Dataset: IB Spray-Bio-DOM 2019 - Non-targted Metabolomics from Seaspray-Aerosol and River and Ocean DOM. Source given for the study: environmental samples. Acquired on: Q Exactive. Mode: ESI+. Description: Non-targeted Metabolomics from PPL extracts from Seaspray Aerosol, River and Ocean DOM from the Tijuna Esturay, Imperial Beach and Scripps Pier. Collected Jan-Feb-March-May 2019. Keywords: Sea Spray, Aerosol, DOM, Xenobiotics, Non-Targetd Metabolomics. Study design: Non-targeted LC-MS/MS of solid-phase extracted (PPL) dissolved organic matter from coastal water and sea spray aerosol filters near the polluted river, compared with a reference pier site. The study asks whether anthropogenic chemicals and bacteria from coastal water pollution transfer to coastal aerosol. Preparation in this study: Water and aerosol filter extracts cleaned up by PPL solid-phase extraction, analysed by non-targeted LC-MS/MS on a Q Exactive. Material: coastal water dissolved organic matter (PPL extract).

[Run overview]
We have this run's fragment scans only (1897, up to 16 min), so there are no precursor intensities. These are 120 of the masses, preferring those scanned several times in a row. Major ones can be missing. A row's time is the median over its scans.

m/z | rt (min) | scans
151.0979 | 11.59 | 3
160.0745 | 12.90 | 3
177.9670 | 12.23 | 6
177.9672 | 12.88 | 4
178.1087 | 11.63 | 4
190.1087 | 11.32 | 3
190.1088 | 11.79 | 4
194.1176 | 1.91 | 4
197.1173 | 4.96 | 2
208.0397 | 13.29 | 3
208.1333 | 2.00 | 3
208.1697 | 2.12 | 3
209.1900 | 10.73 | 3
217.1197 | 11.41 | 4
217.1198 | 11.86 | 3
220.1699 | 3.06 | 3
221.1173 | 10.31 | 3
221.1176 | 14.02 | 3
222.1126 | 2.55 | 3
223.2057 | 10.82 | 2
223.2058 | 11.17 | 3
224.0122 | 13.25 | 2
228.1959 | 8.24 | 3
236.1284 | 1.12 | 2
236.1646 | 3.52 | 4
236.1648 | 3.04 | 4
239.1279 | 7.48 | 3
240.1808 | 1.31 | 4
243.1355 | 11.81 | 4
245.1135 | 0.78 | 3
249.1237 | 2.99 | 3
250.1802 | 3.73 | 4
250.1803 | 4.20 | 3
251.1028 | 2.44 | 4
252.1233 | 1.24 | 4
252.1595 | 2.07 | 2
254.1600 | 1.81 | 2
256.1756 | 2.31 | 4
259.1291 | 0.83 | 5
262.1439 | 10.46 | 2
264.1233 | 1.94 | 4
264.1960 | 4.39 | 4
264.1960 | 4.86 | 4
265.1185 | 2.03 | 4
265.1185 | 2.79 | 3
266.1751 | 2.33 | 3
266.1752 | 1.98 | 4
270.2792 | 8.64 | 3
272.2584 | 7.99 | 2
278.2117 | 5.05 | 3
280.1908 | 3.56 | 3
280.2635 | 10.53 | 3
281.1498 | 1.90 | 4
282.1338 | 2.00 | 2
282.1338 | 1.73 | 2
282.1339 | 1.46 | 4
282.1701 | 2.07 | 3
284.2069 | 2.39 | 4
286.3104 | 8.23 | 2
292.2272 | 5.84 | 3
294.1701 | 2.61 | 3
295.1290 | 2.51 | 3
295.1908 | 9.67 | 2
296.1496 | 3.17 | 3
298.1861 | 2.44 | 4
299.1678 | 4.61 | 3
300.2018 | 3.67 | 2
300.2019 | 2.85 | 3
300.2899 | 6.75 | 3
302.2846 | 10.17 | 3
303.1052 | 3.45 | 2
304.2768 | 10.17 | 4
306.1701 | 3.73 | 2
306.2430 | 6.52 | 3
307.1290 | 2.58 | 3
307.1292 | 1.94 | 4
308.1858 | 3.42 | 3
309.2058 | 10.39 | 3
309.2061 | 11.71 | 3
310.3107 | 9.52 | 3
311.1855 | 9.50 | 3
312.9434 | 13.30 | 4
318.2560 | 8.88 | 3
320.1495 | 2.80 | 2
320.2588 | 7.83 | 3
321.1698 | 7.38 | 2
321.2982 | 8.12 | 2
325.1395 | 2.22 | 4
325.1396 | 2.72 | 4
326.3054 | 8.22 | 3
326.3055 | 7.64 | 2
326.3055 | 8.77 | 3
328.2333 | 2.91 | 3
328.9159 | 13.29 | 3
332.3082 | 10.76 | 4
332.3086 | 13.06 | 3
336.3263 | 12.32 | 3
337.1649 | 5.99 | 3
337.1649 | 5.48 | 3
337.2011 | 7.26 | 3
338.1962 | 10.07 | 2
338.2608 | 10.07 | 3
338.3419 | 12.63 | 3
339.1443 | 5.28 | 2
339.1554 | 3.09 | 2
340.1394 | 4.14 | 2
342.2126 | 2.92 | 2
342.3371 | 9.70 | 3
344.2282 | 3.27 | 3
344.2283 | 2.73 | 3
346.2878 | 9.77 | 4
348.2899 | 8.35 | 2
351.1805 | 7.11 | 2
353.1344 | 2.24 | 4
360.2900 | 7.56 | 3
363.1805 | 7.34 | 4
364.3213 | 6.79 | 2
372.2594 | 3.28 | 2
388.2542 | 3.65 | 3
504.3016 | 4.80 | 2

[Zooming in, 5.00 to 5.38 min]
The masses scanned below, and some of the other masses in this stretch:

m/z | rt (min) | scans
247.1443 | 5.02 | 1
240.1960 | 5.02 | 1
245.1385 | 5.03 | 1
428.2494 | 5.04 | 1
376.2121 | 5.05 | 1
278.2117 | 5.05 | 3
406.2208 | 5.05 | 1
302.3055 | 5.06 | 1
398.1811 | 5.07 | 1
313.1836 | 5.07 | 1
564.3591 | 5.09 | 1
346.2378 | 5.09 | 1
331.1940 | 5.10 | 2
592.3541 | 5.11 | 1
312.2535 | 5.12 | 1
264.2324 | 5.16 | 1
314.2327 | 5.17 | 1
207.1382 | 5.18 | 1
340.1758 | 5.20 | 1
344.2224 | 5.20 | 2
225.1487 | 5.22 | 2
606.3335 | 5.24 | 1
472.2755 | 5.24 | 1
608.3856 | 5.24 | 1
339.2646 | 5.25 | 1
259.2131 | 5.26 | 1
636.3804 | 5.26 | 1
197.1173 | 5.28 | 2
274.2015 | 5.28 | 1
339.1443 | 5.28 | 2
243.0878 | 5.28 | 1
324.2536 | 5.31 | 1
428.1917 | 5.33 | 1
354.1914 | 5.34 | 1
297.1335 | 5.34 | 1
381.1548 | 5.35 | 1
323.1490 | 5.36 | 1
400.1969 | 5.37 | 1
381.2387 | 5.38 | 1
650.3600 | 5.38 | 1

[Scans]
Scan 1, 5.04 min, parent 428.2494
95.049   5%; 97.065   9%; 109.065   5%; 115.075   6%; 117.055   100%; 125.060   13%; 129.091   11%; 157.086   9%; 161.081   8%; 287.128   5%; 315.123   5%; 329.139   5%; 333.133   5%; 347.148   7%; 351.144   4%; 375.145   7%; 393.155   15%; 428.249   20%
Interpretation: Tentative composition C18H38NO10+. A better scan would help confirm this.
Fragment ions: 95.049 = C6H7O+; 97.065 = C6H9O+; 109.065 = C7H9O+; 115.075 = C6H11O2+; 117.055 = C5H9O3+; 125.060 = C7H9O2+; 129.091 = C7H13O2+; 157.086 = C8H13O3+; 161.081 = C7H13O4+; 428.249 = precursor

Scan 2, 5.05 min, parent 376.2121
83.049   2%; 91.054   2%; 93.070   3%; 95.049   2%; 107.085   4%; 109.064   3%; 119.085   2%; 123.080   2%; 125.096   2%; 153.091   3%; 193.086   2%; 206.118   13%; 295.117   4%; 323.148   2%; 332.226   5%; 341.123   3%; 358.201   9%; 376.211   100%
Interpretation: C21H30NO5+; most likely C21H29NO5 as [M+H]+. No structure assigned. A better scan would help confirm this.
Fragment ions: 83.049 = C5H7O+; 91.054 = C7H7+; 93.070 = C7H9+; 95.049 = C6H7O+; 107.085 = C8H11+; 109.064 = C7H9O+; 119.085 = C9H11+; 123.080 = C8H11O+; 125.096 = C8H13O+; 153.091 = C9H13O2+; 193.086 = C11H13O3+ loss of C10H17NO2; 206.118 = C12H16NO2+ loss of C9H14O3; 358.201 = C21H28NO4+ loss of H2O; 376.211 = precursor

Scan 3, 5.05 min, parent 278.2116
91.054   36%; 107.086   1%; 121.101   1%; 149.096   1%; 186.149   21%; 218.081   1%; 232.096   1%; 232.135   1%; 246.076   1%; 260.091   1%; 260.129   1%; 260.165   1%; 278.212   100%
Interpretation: C17H28NO2+; most likely C17H28NO2 as [M]+. No structure assigned.
Fragment ions: 91.054 = C7H7+ loss of C10H21NO2; 186.149 = C10H20NO2+ loss of C7H8; 278.212 = precursor
Chance of each structure: C[N+](C)(CCCCCCCC(=O)O)Cc1ccccc1 as [M]+ (in silico): 0.18; 10-(benzylamino)decanoic acid, O=C(O)CCCCCCCCCNCc1ccccc1 as [M+H]+: 0.04; none of these: 0.78

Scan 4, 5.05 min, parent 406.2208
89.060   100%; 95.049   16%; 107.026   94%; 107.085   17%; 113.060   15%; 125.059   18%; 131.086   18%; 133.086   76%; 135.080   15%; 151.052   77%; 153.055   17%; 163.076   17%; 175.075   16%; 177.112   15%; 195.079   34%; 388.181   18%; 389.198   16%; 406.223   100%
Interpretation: Tentatively OCCOCCOCCOCCOCCOCCOCCOCCCl (C16H33ClO8, [M+NH4]+). A better scan would help confirm this.
Fragment ions: 89.060 = C4H9O2+; 95.049 = C6H7O+; 107.026 = C4H8ClO+; 107.085 = C8H11+; 113.060 = C6H9O2+; 125.059 = C7H9O2+; 131.086 = C10H11+; 133.086 = C6H13O3+; 135.080 = C9H11O+; 151.052 = C6H12ClO2+; 163.076 = C10H11O2+; 175.075 = C11H11O2+; 177.112 = C8H17O4+; 195.079 = C8H16ClO3+; 406.223 = precursor
Chance of each structure for C16H33ClO8 [M+NH4]+: OCCOCCOCCOCCOCCOCCOCCOCCCl: 0.62; none of these: 0.38

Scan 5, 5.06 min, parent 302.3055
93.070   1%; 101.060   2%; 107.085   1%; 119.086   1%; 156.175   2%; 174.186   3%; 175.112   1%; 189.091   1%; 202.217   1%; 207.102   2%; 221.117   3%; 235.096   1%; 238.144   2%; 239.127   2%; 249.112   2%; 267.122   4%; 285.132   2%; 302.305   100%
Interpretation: Tentative composition C18H40NO2+.

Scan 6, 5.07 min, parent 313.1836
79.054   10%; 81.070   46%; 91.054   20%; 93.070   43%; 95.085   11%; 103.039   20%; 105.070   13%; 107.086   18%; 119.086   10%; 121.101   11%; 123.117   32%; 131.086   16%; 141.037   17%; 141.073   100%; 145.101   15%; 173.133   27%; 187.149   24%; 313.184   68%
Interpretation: Ranked ion formulas (unconfirmed): C17H29O3S+, score 0.81. Under C17H29O3S+: assigned ions: 173.133 C13H17+, 145.101 C11H13+, 141.073 C8H13S+, 141.037 C7H9OS+, 131.086 C10H11+, 123.117 C9H15+, 121.101 C9H13+, 119.086 C9H11+, 107.086 C8H11+, 105.070 C8H9+, 103.039 C4H7O3+, 95.085 C7H11+, 93.070 C7H9+, 91.054 C7H7+, 81.070 C6H9+, 79.054 C6H7+. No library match.

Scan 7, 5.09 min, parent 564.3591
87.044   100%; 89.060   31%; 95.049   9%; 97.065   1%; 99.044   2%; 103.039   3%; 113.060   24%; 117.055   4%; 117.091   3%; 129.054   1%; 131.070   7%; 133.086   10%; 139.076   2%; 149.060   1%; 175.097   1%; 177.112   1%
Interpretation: Likely dodecaethylene glycol, OCCOCCOCCOCCOCCOCCOCCOCCOCCOCCOCCOCCO (C24H50O13, [M+NH4]+).
Fragment ions: 87.044 = C4H7O2+; 89.060 = C4H9O2+ (piece *CCOCCO); 95.049 = C6H7O+; 113.060 = C6H9O2+; 131.070 = C6H11O3+; 133.086 = C6H13O3+ (piece *CCOCCOCCO)
Chance of each structure for C24H50O13 [M+NH4]+: dodecaethylene glycol, OCCOCCOCCOCCOCCOCCOCCOCCOCCOCCOCCOCCO: 0.86; none of these: 0.14

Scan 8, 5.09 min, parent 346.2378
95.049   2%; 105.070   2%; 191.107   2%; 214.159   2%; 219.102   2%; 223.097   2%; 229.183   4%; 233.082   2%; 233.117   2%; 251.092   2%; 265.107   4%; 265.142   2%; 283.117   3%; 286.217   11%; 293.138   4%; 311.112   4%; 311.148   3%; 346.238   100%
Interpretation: Tentative composition C21H32NO3+.
Fragment ions: 95.049 = C6H7O+; 105.070 = C8H9+; 191.107 = C12H15O2+ loss of C9H17NO; 214.159 = C15H20N+ loss of C6H12O3; 219.102 = C13H15O3+ loss of C8H17N; 229.183 = C16H23N+•; 233.117 = C14H17O3+ loss of C7H15N; 286.217 = C19H28NO+ loss of C2H4O2; 346.238 = precursor

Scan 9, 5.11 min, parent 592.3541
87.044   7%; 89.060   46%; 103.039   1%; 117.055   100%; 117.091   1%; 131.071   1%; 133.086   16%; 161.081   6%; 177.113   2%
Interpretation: Likely COC(=O)COCCOCCOCCOCCOCCOCCOCCOCCOCCOCCOCCO (C25H50O14, [M+NH4]+). Class: Carboxylic acids and derivatives.
Fragment ions: 87.044 = C4H7O2+; 89.060 = C4H9O2+ (piece *CCOCCO); 117.055 = C5H9O3+; 133.086 = C6H13O3+ (piece *CCOCCOCCO); 161.081 = C7H13O4+
Chance of each structure for C25H50O14 [M+NH4]+: COC(=O)COCCOCCOCCOCCOCCOCCOCCOCCOCCOCCOCCO: 0.74; none of these: 0.26

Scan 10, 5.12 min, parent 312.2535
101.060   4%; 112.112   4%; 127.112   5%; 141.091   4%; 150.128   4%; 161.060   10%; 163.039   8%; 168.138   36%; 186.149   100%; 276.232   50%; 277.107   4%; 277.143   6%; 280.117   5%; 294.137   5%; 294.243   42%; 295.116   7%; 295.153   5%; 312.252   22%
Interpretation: C18H34NO3+; most likely C18H33NO3 as [M+H]+. No structure assigned.
Fragment ions: 127.112 = C8H15O+ loss of C10H19NO2; 141.091 = C8H13O2+ loss of C10H21NO; 168.138 = C10H18NO+ loss of C8H16O2; 186.149 = C10H20NO2+ loss of C8H14O; 276.232 = C18H30NO+ loss of 2 H2O; 294.243 = C18H32NO2+ loss of H2O; 312.252 = precursor

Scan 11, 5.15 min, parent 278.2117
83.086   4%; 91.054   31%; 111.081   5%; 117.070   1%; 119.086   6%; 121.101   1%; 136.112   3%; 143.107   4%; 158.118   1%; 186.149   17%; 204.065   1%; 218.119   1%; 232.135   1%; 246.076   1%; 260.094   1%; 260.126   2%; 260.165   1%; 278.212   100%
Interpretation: Ion formula C17H28NO2+; adduct and structure open.
Fragment ions: 83.086 = C6H11+ loss of C11H17NO2; 91.054 = C7H7+ loss of C10H21NO2; 111.081 = C7H11O+ loss of C10H17NO; 119.086 = C9H11+ loss of C8H17NO2; 136.112 = C9H14N+ loss of C8H14O2; 143.107 = C8H15O2+ loss of C9H13N; 186.149 = C10H20NO2+ loss of C7H8; 278.212 = precursor
Chance of each structure: C[N+](C)(CCCCCCCC(=O)O)Cc1ccccc1 as [M]+ (in silico): 0.11; 10-(benzylamino)decanoic acid, O=C(O)CCCCCCCCCNCc1ccccc1 as [M+H]+: 0.05; none of these: 0.84

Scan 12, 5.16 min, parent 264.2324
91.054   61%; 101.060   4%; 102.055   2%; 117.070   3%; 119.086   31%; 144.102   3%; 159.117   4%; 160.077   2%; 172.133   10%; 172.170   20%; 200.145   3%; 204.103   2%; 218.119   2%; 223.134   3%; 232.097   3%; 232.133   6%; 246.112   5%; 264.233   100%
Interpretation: C17H30NO+; most likely C17H29NO as [M+H]+. No structure assigned. Class: Benzene and substituted derivatives.
Fragment ions: 91.054 = C7H7+ loss of C10H23NO; 117.070 = C9H9+; 119.086 = C9H11+ loss of C8H19NO; 172.170 = C10H22NO+ loss of C7H8; 264.233 = precursor

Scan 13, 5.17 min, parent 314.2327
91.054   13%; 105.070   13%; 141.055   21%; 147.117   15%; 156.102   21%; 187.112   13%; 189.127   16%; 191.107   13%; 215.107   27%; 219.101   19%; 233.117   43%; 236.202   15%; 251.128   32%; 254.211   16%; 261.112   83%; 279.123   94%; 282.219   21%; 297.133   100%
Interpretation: Tentative composition C17H32NO4+.

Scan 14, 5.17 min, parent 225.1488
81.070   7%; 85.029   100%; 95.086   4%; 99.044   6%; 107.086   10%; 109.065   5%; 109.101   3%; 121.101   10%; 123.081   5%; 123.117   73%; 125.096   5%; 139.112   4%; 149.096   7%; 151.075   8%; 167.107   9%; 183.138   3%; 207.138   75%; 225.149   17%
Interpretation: C13H21O3+; most likely C13H20O3 as [M+H]+. No structure assigned.
Fragment ions: 81.070 = C6H9+ loss of C7H12O3; 85.029 = C4H5O2+ loss of C9H16O; 99.044 = C5H7O2+ loss of C8H14O; 107.086 = C8H11+ loss of C5H10O3; 109.065 = C7H9O+ loss of C6H12O2; 121.101 = C9H13+ loss of C4H8O3; 123.081 = C8H11O+ loss of C5H10O2; 123.117 = C9H15+ loss of C4H6O3; 125.096 = C8H13O+ loss of C5H8O2; 149.096 = C10H13O+ loss of C3H8O2; 151.075 = C9H11O2+ loss of C4H10O; 167.107 = C10H15O2+ loss of C3H6O; 207.138 = C13H19O2+ loss of H2O; 225.149 = precursor

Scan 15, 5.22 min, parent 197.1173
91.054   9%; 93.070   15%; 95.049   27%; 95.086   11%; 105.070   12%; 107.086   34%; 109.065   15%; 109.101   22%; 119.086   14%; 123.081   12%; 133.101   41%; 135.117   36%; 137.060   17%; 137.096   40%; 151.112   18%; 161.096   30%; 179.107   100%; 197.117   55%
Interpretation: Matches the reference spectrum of Loliolide. Formula C11H16O3, ion [M+H]+, structure CC1(C)CC(O)CC2(C)OC(=O)C=C12. Isomers are not excluded.
Fragment ions: 91.054 = C7H7+ loss of C4H10O3; 93.070 = C7H9+ loss of C4H8O3; 95.049 = C6H7O+ loss of C5H10O2; 95.086 = C7H11+ loss of C4H6O3; 105.070 = C8H9+ loss of C3H8O3; 107.086 = C8H11+ loss of C3H6O3; 109.065 = C7H9O+ loss of C4H8O2; 109.101 = C8H13+ loss of C3H4O3; 119.086 = C9H11+ loss of C2H6O3; 123.081 = C8H11O+ loss of C3H6O2; 133.101 = C10H13+ loss of CH2O2 + H2O; 135.117 = C10H15+ loss of CH2O3; 137.060 = C8H9O2+ loss of C3H8O; 137.096 = C9H13O+ loss of C2H4O2; 151.112 = C10H15O+ loss of CH2O2; 161.096 = C11H13O+ loss of 2 H2O; 179.107 = C11H15O2+ loss of H2O; 197.117 = precursor

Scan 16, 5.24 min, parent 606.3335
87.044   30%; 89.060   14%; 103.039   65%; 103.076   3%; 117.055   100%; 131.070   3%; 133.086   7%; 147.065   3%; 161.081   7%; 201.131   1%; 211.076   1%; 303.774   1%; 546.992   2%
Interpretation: Likely COC(=O)COCCOCCOCCOCCOCCOCCOCCOCCOCCOCCOCC(=O)O (C25H48O15, [M+NH4]+). Class: Carboxylic acids and derivatives.
Fragment ions: 87.044 = C4H7O2+; 89.060 = C4H9O2+; 103.039 = C4H7O3+; 117.055 = C5H9O3+ (piece *CCOCC(=O)OC); 133.086 = C6H13O3+; 161.081 = C7H13O4+ (piece *CCOCCOCC(=O)OC)
Chance of each structure for C25H48O15 [M+NH4]+: COC(=O)COCCOCCOCCOCCOCCOCCOCCOCCOCCOCCOCC(=O)O: 0.71; none of these: 0.29

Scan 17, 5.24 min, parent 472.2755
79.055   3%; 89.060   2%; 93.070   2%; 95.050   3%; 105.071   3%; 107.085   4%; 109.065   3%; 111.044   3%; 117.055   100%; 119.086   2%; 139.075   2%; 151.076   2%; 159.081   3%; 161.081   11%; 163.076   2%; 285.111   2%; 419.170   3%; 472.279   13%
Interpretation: C20H42NO11+; most likely C20H38O11 as [M+NH4]+. No structure assigned. A better scan would help confirm this.
Fragment ions: 117.055 = C5H9O3+; 161.081 = C7H13O4+; 472.279 = precursor
Chance of each structure for C20H38O11 [M+NH4]+: CCOC(=O)CCOCCOCCOCCOCCOCCOCCOCC(=O)OC: 0.11; COC(=O)COCCOCCOCCOCCOCCOCCOCCOCC(C)=O (in silico): 0.04; COC(=O)CCCOCCOCCOCCOCCOCCOCCOCC(=O)OC (in silico): 0.03; none of these: 0.82

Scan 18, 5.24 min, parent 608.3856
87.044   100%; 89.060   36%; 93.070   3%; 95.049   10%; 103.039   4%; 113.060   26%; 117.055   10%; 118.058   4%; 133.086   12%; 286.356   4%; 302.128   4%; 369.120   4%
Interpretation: Likely HO-PEG13-OH, OCCOCCOCCOCCOCCOCCOCCOCCOCCOCCOCCOCCOCCO (C26H54O14, [M+NH4]+). Class: Organooxygen compounds.
Fragment ions: 87.044 = C4H7O2+; 89.060 = C4H9O2+ (piece *CCOCCO); 95.049 = C6H7O+; 103.039 = C4H7O3+; 113.060 = C6H9O2+; 117.055 = C5H9O3+; 133.086 = C6H13O3+ (piece *CCOCCOCCO)
Chance of each structure for C26H54O14 [M+NH4]+: HO-PEG13-OH, OCCOCCOCCOCCOCCOCCOCCOCCOCCOCCOCCOCCOCCO: 0.77; none of these: 0.23

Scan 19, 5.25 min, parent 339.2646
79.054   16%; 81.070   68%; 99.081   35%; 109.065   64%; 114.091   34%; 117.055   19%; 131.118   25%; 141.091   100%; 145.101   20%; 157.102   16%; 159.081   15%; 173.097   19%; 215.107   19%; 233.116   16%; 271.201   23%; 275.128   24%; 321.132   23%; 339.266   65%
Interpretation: Tentative composition C19H35N2O3+.
Fragment ions: 79.054 = C6H7+; 81.070 = C6H9+; 99.081 = C6H11O+; 109.065 = C7H9O+; 114.091 = C6H12NO+; 117.055 = C5H9O3+; 131.118 = C6H15N2O+; 141.091 = C8H13O2+ loss of C11H22N2O; 145.101 = C11H13+; 157.102 = C12H13+; 159.081 = C11H11O+; 173.097 = C12H13O+; 271.201 = C14H27N2O3+ loss of C5H8; 339.266 = precursor

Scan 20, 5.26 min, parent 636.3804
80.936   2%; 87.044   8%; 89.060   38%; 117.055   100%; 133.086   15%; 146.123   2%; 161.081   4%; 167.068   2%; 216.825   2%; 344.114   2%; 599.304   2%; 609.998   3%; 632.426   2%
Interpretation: Likely COC(=O)COCCOCCOCCOCCOCCOCCOCCOCCOCCOCCOCCOCCO (C27H54O15, [M+NH4]+). Class: Carboxylic acids and derivatives.
Fragment ions: 87.044 = C4H7O2+; 89.060 = C4H9O2+ (piece *CCOCCO); 117.055 = C5H9O3+; 133.086 = C6H13O3+ (piece *CCOCCOCCO); 161.081 = C7H13O4+
Chance of each structure for C27H54O15 [M+NH4]+: COC(=O)COCCOCCOCCOCCOCCOCCOCCOCCOCCOCCOCCOCCO: 0.73; O=C(O)CCOCCOCCOCCOCCOCCOCCOCCOCCOCCOCCOCCOCCO: 0.06; none of these: 0.21

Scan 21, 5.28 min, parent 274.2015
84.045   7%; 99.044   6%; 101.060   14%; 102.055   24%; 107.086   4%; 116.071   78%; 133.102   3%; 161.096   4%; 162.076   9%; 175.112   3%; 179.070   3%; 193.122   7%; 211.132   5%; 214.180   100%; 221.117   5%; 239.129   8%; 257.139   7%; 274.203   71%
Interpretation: Mass differences fit C2H4O2 to 214.180. Ranked ion formulas (unconfirmed): C14H28NO4+, score 0.72. Under C14H28NO4+: fragment formulas: 214.180 C12H24NO2+, 211.132 C12H19O3+, 193.122 C12H17O2+, 162.076 C6H12NO4+, 161.096 C11H13O+, 116.071 C5H10NO2+, 102.055 C4H8NO2+, 101.060 C5H9O2+, 99.044 C5H7O2+, 84.045 C4H6NO+. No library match.

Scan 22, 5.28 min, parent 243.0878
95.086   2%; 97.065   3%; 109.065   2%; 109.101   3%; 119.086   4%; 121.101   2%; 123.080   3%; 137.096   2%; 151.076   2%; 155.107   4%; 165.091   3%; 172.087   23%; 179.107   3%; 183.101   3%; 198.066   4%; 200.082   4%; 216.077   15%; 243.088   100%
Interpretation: [M+H]+ of C12H10N4O2; probably lumichrome, Cc1cc2nc3[nH]c(=O)[nH]c(=O)c3nc2cc1C or a near isomer.
Fragment ions: 119.086 = C9H11+ loss of C3N4O2; 172.087 = C10H10N3+ loss of C2HNO2; 198.066 = C11H8N3O+ loss of CH3NO; 200.082 = C11H10N3O+ loss of HNCO; 216.077 = C11H10N3O2+ loss of HCN; 243.088 = precursor

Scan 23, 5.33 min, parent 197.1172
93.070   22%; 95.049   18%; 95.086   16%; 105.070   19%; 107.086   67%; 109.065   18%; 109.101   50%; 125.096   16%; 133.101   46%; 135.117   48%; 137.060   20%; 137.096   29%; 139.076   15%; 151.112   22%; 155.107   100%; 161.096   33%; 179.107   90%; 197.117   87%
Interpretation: Tentatively Loliolide, CC1(C)CC(O)CC2(C)OC(=O)C=C12 (C11H16O3, [M+H]+).
Fragment ions: 93.070 = C7H9+ loss of C4H8O3; 95.049 = C6H7O+ loss of C5H10O2; 95.086 = C7H11+ loss of C4H6O3; 105.070 = C8H9+ loss of C3H8O3; 107.086 = C8H11+ loss of C3H6O3; 109.065 = C7H9O+ loss of C4H8O2; 109.101 = C8H13+ loss of C3H4O3; 125.096 = C8H13O+ loss of C3H4O2; 133.101 = C10H13+ loss of CH2O2 + H2O; 135.117 = C10H15+ loss of CH2O3; 137.060 = C8H9O2+ loss of C3H8O; 137.096 = C9H13O+ loss of C2H4O2; 139.076 = C8H11O2+ loss of C3H6O; 151.112 = C10H15O+ loss of CH2O2; 155.107 = C9H15O2+ loss of C2H2O; 161.096 = C11H13O+ loss of 2 H2O; 179.107 = C11H15O2+ loss of H2O; 197.117 = precursor
Chance of each structure for C11H16O3 [M+H]+: Loliolide, CC1(C)CC(O)CC2(C)OC(=O)C=C12: 0.54; 2-acetyl-4,4,6-trimethylcyclohexane-1,3-dione, CC(=O)C1C(=O)C(C)CC(C)(C)C1=O: 0.03; none of these: 0.43

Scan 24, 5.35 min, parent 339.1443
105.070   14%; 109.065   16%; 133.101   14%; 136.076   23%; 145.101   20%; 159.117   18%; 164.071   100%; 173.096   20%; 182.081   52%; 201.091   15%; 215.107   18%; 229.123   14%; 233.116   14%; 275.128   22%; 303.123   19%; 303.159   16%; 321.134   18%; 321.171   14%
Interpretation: C17H23O7+; most likely C17H22O7 as [M+H]+. No structure assigned.
Fragment ions: 105.070 = C8H9+; 109.065 = C7H9O+; 133.101 = C10H13+; 145.101 = C11H13+ loss of C6H10O7; 159.117 = C12H15+ loss of C5H8O7; 173.096 = C12H13O+ loss of C5H10O6; 201.091 = C13H13O2+ loss of C4H10O5; 215.107 = C14H15O2+ loss of C3H8O5; 229.123 = C15H17O2+ loss of C2H6O5; 275.128 = C16H19O4+ loss of CH2O2 + H2O; 303.123 = C17H19O5+ loss of 2 H2O; 321.134 = C17H21O6+ loss of H2O

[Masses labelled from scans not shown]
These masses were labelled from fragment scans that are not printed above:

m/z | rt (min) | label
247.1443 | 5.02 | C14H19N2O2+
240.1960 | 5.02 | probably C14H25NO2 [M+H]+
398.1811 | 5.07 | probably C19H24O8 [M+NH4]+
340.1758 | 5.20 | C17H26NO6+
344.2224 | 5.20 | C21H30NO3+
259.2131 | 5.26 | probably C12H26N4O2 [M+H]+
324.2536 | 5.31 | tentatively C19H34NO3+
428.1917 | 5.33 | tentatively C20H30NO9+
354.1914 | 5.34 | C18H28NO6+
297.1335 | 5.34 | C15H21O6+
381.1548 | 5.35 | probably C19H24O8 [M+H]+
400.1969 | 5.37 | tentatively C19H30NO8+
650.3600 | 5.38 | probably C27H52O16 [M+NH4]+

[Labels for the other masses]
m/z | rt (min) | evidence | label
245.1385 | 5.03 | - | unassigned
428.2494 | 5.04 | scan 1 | tentatively C18H38NO10+
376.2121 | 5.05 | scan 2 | probably C21H29NO5 [M+H]+
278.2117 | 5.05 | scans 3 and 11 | probably C17H28NO2 [M]+
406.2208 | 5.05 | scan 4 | tentatively OCCOCCOCCOCCOCCOCCOCCOCCCl, C16H33ClO8 [M+NH4]+, usually a lab contaminant
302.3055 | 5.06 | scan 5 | tentatively C18H40NO2+
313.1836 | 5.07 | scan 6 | unassigned
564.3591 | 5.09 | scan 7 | likely dodecaethylene glycol, C24H50O13 [M+NH4]+, usually a lab contaminant
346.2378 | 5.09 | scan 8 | tentatively C21H32NO3+
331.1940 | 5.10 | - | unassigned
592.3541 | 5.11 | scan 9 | likely COC(=O)COCCOCCOCCOCCOCCOCCOCCOCCOCCOCCOCCO, C25H50O14 [M+NH4]+, usually a lab contaminant
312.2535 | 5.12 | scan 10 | probably C18H33NO3 [M+H]+
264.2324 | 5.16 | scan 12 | probably C17H29NO [M+H]+
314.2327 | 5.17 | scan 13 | tentatively C17H32NO4+
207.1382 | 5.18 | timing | probably [M+H-H2O]+ of the molecule that gives 225.1487 (C13H20O3)
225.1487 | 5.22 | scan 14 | probably C13H20O3 [M+H]+
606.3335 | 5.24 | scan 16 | likely COC(=O)COCCOCCOCCOCCOCCOCCOCCOCCOCCOCCOCC(=O)O, C25H48O15 [M+NH4]+, usually a lab contaminant
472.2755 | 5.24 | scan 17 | probably C20H38O11 [M+NH4]+
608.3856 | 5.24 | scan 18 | likely HO-PEG13-OH, C26H54O14 [M+NH4]+, usually a lab contaminant
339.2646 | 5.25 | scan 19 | tentatively C19H35N2O3+
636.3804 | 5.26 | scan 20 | likely COC(=O)COCCOCCOCCOCCOCCOCCOCCOCCOCCOCCOCCOCCO, C27H54O15 [M+NH4]+, usually a lab contaminant
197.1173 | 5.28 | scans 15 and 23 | putatively Loliolide, C11H16O3 [M+H]+
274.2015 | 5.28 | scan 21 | unassigned
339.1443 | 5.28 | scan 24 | probably C17H22O7 [M+H]+
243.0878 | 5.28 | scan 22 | likely lumichrome or an isomer, C12H10N4O2 [M+H]+
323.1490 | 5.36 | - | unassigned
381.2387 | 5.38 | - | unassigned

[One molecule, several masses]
- At 5.22 min, 2 masses probably come from one molecule, C13H20O3: 225.1487 [M+H]+ and 207.1382 [M+H-H2O]+.